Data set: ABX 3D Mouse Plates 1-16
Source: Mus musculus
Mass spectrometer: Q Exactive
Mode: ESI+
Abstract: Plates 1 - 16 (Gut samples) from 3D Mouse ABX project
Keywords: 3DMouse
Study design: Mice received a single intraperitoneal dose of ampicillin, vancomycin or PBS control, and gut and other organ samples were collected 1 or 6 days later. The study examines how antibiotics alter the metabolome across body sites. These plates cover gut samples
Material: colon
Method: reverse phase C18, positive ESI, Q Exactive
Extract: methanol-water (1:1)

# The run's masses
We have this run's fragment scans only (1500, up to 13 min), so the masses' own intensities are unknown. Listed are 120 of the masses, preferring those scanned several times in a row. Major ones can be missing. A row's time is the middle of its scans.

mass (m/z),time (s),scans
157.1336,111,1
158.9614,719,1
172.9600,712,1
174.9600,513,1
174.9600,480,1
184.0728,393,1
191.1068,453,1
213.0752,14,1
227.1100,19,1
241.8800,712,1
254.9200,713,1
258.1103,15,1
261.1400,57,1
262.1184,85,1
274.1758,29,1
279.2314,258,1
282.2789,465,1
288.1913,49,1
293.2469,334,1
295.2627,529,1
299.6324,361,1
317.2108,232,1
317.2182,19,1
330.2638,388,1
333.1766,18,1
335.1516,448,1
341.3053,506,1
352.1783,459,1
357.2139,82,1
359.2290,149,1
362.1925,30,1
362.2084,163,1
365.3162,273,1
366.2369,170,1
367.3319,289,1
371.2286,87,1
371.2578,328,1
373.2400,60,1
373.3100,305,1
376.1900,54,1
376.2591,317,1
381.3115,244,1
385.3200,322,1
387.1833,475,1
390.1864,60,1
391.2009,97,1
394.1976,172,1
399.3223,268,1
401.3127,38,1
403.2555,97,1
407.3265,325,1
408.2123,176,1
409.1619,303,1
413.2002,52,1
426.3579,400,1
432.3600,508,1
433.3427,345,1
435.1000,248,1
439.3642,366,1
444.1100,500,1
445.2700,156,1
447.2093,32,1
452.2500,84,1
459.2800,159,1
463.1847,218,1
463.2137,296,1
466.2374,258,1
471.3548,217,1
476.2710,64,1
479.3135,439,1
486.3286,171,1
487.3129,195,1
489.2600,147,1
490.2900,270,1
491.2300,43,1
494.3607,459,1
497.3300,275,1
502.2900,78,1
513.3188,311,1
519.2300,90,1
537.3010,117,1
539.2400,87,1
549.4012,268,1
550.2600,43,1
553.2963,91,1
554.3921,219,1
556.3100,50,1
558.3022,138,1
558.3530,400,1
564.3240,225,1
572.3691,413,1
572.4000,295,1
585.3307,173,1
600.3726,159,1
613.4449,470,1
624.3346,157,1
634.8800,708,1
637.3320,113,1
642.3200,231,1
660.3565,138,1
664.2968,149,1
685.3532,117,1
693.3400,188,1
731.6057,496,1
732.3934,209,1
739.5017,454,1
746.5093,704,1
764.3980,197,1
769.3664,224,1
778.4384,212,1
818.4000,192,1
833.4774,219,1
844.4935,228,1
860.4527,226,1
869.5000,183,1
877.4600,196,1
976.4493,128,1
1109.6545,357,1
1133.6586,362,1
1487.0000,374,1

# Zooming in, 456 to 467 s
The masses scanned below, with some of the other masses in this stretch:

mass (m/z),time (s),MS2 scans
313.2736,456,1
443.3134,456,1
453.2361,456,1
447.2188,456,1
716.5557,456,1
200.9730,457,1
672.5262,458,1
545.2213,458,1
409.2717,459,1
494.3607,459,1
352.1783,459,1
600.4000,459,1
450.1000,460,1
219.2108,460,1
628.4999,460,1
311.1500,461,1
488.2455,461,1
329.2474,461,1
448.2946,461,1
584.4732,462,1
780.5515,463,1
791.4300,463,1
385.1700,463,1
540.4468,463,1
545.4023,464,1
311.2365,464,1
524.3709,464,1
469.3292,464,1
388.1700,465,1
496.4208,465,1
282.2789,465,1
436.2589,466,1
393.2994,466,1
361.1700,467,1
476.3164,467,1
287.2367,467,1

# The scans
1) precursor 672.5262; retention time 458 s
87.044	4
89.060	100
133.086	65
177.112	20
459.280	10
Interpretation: C34H74NO11+; most likely C34H70O11 as [M+NH4]+. No structure assigned. (p = 0.92). Likely class: Organooxygen compounds.
Peaks:
87.044 = C4H7O2+
89.060 = C4H9O2+
133.086 = C6H13O3+
177.112 = C8H17O4+
459.280 = C20H43O11+
Possible structures for C34H70O11 [M+NH4]+ (probability):
CCCCCCCCCCCCCCOCCOCCOCCOCCOCCOCCOCCOCCOCCOCCO (28%)
CCCCCCCCCCCCC(C)OCCOCCOCCOCCOCCOCCOCCOCCOCCOCCO (in silico) (5%)
not listed (67%)

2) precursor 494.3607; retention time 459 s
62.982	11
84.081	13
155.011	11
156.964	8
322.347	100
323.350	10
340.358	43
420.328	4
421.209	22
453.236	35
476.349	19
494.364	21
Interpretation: [M+H]+ of LPE O-20:1, C25H52NO6P. (p = 0.91).
Peaks:
84.081 = C5H10N+
155.011 = C3H8O5P+
322.347 = C22H44N+ (C3H9O6P lost)
340.358 = C22H46NO+ (C3H7O5P lost)
476.349 = C25H51NO5P+ (H2O lost)
494.364 = C25H53NO6P+ precursor

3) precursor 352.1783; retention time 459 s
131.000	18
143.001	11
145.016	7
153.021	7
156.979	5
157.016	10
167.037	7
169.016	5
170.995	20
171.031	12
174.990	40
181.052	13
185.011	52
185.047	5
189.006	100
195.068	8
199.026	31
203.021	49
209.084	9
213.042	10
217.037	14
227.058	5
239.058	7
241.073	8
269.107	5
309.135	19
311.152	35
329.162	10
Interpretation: Reads as metal adduct ion. (p = 0.76)

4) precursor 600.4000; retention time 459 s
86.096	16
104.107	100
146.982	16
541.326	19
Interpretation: C30H60NNaO7P+; most likely C30H60NO7P as [M+Na]+. No structure assigned. (p = 0.98). Likely class: Glycerophospholipids.
Peaks:
86.096 = C5H12N+
104.107 = C5H14NO+
146.982 = C2H5NaO4P+
541.326 = C27H51NaO7P+ (C3H9N lost)

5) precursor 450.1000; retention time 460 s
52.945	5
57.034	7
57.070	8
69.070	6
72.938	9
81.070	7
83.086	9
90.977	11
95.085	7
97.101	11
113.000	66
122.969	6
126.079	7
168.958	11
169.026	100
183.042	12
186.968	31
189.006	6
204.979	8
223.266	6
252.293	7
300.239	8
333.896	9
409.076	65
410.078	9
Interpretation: By mass alone: 97.101 C7H13+, 95.085 C7H11+, 83.086 C6H11+, 81.070 C6H9+, 69.070 C5H9+, 57.070 C4H9+, 57.034 C3H5O+. Formula: undetermined. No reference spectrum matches.

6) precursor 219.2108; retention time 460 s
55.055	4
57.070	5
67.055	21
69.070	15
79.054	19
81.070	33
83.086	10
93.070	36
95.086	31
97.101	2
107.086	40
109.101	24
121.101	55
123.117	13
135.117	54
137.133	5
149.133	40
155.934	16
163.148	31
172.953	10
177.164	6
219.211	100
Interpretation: Composition C16H27+; not identified further. (p = 1.00).
Peaks:
55.055 = C4H7+ (C12H20 lost)
57.070 = C4H9+ (C12H18 lost)
67.055 = C5H7+ (C11H20 lost)
69.070 = C5H9+ (C11H18 lost)
79.054 = C6H7+ (C10H20 lost)
81.070 = C6H9+ (C10H18 lost)
83.086 = C6H11+ (C10H16 lost)
93.070 = C7H9+ (C9H18 lost)
95.086 = C7H11+ (C9H16 lost)
97.101 = C7H13+ (C9H14 lost)
107.086 = C8H11+ (C8H16 lost)
109.101 = C8H13+ (C8H14 lost)
121.101 = C9H13+ (C7H14 lost)
123.117 = C9H15+ (C7H12 lost)
135.117 = C10H15+ (C6H12 lost)
137.133 = C10H17+ (C6H10 lost)
149.133 = C11H17+ (C5H10 lost)
163.148 = C12H19+ (C4H8 lost)
177.164 = C13H21+ (C3H6 lost)
219.211 = C16H27+ precursor

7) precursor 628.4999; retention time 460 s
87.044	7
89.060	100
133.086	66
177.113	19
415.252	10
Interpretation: [M+NH4]+ of C32H66O10; a weak lead is CCCCCCCCCCCCCCOCCOCCOCCOCCOCCOCCOCCOCCOCCO or something close to it. (p = 0.66). Likely class: Organooxygen compounds.
Peaks:
87.044 = C4H7O2+
89.060 = C4H9O2+
133.086 = C6H13O3+
177.113 = C8H17O4+
415.252 = C18H39O10+

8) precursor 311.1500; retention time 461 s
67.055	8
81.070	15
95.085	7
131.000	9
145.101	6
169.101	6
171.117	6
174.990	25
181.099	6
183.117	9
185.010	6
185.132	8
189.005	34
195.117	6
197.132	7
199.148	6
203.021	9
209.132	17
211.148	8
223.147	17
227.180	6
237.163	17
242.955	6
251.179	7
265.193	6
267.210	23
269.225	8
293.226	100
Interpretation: By mass alone: 171.117 C13H15+, 169.101 C13H13+, 145.101 C11H13+, 95.085 C7H11+, 81.070 C6H9+, 67.055 C5H7+. Formula: undetermined. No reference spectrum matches.

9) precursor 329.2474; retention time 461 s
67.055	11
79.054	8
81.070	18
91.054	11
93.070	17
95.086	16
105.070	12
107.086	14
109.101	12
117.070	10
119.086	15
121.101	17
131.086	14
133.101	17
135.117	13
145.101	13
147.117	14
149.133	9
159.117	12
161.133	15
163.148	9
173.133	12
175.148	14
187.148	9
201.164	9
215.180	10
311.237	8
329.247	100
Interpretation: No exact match. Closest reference: FA 20:4;O ([M+H-H2O]+ 303.2319), shifted by +26.0157 (+C2H2). Ion formula C22H33O2+. Reads as C2H2 more (two carbons and a double bond). The scaffold is a hypothesis.
Peaks:
67.055 = C5H7+
79.054 = C6H7+
81.070 = C6H9+
91.054 = C7H7+
93.070 = C7H9+
95.086 = C7H11+
105.070 = C8H9+
107.086 = C8H11+
109.101 = C8H13+
117.070 = C9H9+
119.086 = C9H11+
121.101 = C9H13+
131.086 = C10H11+ (C12H22O2 lost)
133.101 = C10H13+ (C12H20O2 lost)
135.117 = C10H15+ (C12H18O2 lost)
145.101 = C11H13+ (C11H20O2 lost)
147.117 = C11H15+ (C11H18O2 lost)
149.133 = C11H17+ (C11H16O2 lost)
159.117 = C12H15+ (C10H18O2 lost)
161.133 = C12H17+ (C10H16O2 lost)
163.148 = C12H19+ (C10H14O2 lost)
173.133 = C13H17+ (C9H16O2 lost)
175.148 = C13H19+ (C9H14O2 lost)
187.148 = C14H19+ (C8H14O2 lost)
201.164 = C15H21+ (C7H12O2 lost)
215.180 = C16H23+ (C6H10O2 lost)
311.237 = C22H31O+ (H2O lost)
329.247 = C22H33O2+ precursor

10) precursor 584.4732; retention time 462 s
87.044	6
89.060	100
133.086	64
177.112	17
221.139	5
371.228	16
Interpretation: [M+NH4]+ of C30H62O9; a weak lead is CCCCCCCCCCCCCCOCCOCCOCCOCCOCCOCCOCCOCCO or something close to it. (p = 0.60). Likely class: Organooxygen compounds.
Peaks:
87.044 = C4H7O2+
89.060 = C4H9O2+
133.086 = C6H13O3+
177.112 = C8H17O4+
221.139 = C10H21O5+
371.228 = C16H35O9+

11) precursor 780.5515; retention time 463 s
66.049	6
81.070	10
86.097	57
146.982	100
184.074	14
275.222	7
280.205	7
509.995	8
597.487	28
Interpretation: C42H80NNaO8P+; most likely C42H80NO8P as [M+Na]+. No structure assigned. (p = 0.95). Likely class: Glycerophospholipids.
Peaks:
81.070 = C6H9+
86.097 = C5H12N+
146.982 = C2H5NaO4P+
275.222 = C15H31O4+

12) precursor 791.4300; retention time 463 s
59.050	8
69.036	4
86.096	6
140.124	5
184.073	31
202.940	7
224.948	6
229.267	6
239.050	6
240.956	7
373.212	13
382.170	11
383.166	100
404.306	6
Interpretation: By mass alone: 86.096 C5H12N+, 59.050 C3H7O+. Formula: undetermined. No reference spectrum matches.

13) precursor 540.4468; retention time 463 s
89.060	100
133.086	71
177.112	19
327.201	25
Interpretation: [M+NH4]+ of C28H58O8; a weak lead is CCCCCCCCCCCCCCOCCOCCOCCOCCOCCOCCOCCO or something close to it. (p = 0.61). Likely class: Organooxygen compounds.
Peaks:
327.201 = C14H31O8+

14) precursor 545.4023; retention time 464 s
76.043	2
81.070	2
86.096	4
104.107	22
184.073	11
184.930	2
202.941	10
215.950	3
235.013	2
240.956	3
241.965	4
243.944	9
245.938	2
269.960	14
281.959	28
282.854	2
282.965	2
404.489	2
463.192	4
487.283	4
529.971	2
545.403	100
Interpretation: Elutes with scan 13, and together they fit one molecule, C28H58O8, as [M+NH4]+ there and [M+Na]+ here. Without that clue: By mass alone: 104.107 C5H14NO+, 86.096 C5H12N+, 81.070 C6H9+. Often a marker: 104.107 (choline); isomers are possible. Formula: undetermined. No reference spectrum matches.

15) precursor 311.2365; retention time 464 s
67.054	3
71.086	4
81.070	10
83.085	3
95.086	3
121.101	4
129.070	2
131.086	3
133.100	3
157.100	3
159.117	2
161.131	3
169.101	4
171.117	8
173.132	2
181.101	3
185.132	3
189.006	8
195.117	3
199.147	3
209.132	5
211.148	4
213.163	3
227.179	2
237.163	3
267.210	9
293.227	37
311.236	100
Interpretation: Best ion formula, uncertain: C22H31O+. (p = 0.69).
Peaks:
67.054 = C5H7+
71.086 = C5H11+
81.070 = C6H9+
83.085 = C6H11+
95.086 = C7H11+
121.101 = C9H13+ (C13H18O lost)
129.070 = C10H9+ (C12H22O lost)
131.086 = C10H11+ (C12H20O lost)
133.100 = C10H13+ (C12H18O lost)
157.100 = C12H13+ (C10H18O lost)
159.117 = C12H15+ (C10H16O lost)
169.101 = C13H13+ (C9H18O lost)
171.117 = C13H15+ (C9H16O lost)
181.101 = C14H13+ (C8H18O lost)
185.132 = C14H17+ (C8H14O lost)
195.117 = C15H15+ (C7H16O lost)
209.132 = C16H17+ (C6H14O lost)
211.148 = C16H19+ (C6H12O lost)
227.179 = C17H23+ (C5H8O lost)
237.163 = C18H21+ (C4H10O lost)
267.210 = C20H27+ (C2H4O lost)
293.227 = C22H29+ (H2O lost)
311.236 = C22H31O+ precursor

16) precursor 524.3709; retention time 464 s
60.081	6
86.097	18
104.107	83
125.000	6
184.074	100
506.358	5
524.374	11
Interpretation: Lipid: LPC 18:0 (C26H54NO7P, [M+H]+). Branching and the place of the chain on the backbone are not determined.
Peaks:
60.081 = C3H10N+
86.097 = C5H12N+
104.107 = C5H14NO+
125.000 = C2H6O4P+
184.074 = C5H15NO4P+
524.374 = C26H55NO7P+ precursor

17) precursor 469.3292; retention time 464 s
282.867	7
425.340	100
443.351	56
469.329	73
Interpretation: Composition C28H46NaO4+; not identified further. This ion alone may not settle the call. (p = 0.91).
Peaks:
425.340 = C27H46NaO2+ (CO2 lost)
469.329 = C28H46NaO4+ precursor

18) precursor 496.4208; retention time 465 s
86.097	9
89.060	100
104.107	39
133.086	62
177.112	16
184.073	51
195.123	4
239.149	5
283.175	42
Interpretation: By mass alone: 133.086 C6H13O3+, 104.107 C5H14NO+, 89.060 C4H9O2+, 86.097 C5H12N+. Often a marker: 133.086 (polyethylene glycol unit), 104.107 (choline), 89.060 (polyethylene glycol unit); isomers are possible. Formula: undetermined. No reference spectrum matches.

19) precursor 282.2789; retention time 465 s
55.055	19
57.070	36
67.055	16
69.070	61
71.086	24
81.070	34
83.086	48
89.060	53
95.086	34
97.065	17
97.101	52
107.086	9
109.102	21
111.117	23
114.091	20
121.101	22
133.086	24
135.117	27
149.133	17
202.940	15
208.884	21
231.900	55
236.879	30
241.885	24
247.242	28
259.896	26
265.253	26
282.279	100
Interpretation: Best ion formula, uncertain: C18H36NO+. (p = 0.80).
Peaks:
55.055 = C4H7+
57.070 = C4H9+
67.055 = C5H7+
69.070 = C5H9+
71.086 = C5H11+
81.070 = C6H9+
83.086 = C6H11+ (C12H25NO lost)
95.086 = C7H11+ (C11H25NO lost)
97.065 = C6H9O+ (C12H27N lost)
97.101 = C7H13+ (C11H23NO lost)
107.086 = C8H11+
109.102 = C8H13+ (C10H23NO lost)
111.117 = C8H15+ (C10H21NO lost)
114.091 = C6H12NO+ (C12H24 lost)
121.101 = C9H13+
135.117 = C10H15+
149.133 = C11H17+
247.242 = C18H31+ (H2O + NH3 lost)
265.253 = C18H33O+ (NH3 lost)
282.279 = C18H36NO+ precursor

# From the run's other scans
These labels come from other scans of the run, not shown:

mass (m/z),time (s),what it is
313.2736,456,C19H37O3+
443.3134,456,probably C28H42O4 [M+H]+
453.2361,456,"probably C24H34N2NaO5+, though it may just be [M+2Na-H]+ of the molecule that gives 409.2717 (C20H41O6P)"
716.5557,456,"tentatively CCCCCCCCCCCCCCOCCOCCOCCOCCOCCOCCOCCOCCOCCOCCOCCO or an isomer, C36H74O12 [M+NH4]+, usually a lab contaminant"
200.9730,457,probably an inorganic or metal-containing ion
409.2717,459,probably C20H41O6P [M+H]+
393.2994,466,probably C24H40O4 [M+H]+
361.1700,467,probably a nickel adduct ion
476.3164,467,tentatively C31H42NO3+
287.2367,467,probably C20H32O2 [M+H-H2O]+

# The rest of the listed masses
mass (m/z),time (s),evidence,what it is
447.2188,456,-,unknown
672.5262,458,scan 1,"probably C34H70O11 [M+NH4]+, in a PEG-type series, so probably a contaminant"
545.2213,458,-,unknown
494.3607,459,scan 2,"LPE O-20:1, C25H52NO6P [M+H]+"
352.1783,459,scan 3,probably a metal adduct ion
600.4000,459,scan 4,probably C30H60NO7P [M+Na]+
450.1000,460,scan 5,unknown
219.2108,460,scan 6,C16H27+
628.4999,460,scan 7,"tentatively CCCCCCCCCCCCCCOCCOCCOCCOCCOCCOCCOCCOCCOCCO or an isomer, C32H66O10 [M+NH4]+, usually a lab contaminant"
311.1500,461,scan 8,unknown
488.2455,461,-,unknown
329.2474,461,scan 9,C22H33O2+
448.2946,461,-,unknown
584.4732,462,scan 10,"tentatively CCCCCCCCCCCCCCOCCOCCOCCOCCOCCOCCOCCOCCO or an isomer, C30H62O9 [M+NH4]+, usually a lab contaminant"
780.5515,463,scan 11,probably C42H80NO8P [M+Na]+
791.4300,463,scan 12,unknown
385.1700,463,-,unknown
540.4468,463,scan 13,"tentatively CCCCCCCCCCCCCCOCCOCCOCCOCCOCCOCCOCCO or an isomer, C28H58O8 [M+NH4]+, usually a lab contaminant"
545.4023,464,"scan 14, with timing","probably [M+Na]+ of the molecule that gives 540.4468 (tentatively CCCCCCCCCCCCCCOCCOCCOCCOCCOCCOCCOCCO or an isomer), usually a lab contaminant"
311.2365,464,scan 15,tentatively C22H31O+
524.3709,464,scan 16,"LPC 18:0, C26H54NO7P [M+H]+"
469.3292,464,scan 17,probably C28H46NaO4+
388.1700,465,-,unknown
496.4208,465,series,"probably a PEG-type polymer or detergent, one of a series 44.026 Da apart in neutral mass"
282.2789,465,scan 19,tentatively C18H36NO+
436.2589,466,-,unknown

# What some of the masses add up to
- At 463 s, 2 masses probably come from one molecule, tentatively CCCCCCCCCCCCCCOCCOCCOCCOCCOCCOCCOCCO or an isomer (C28H58O8), usually a lab contaminant: 540.4468 [M+NH4]+ and 545.4023 [M+Na]+.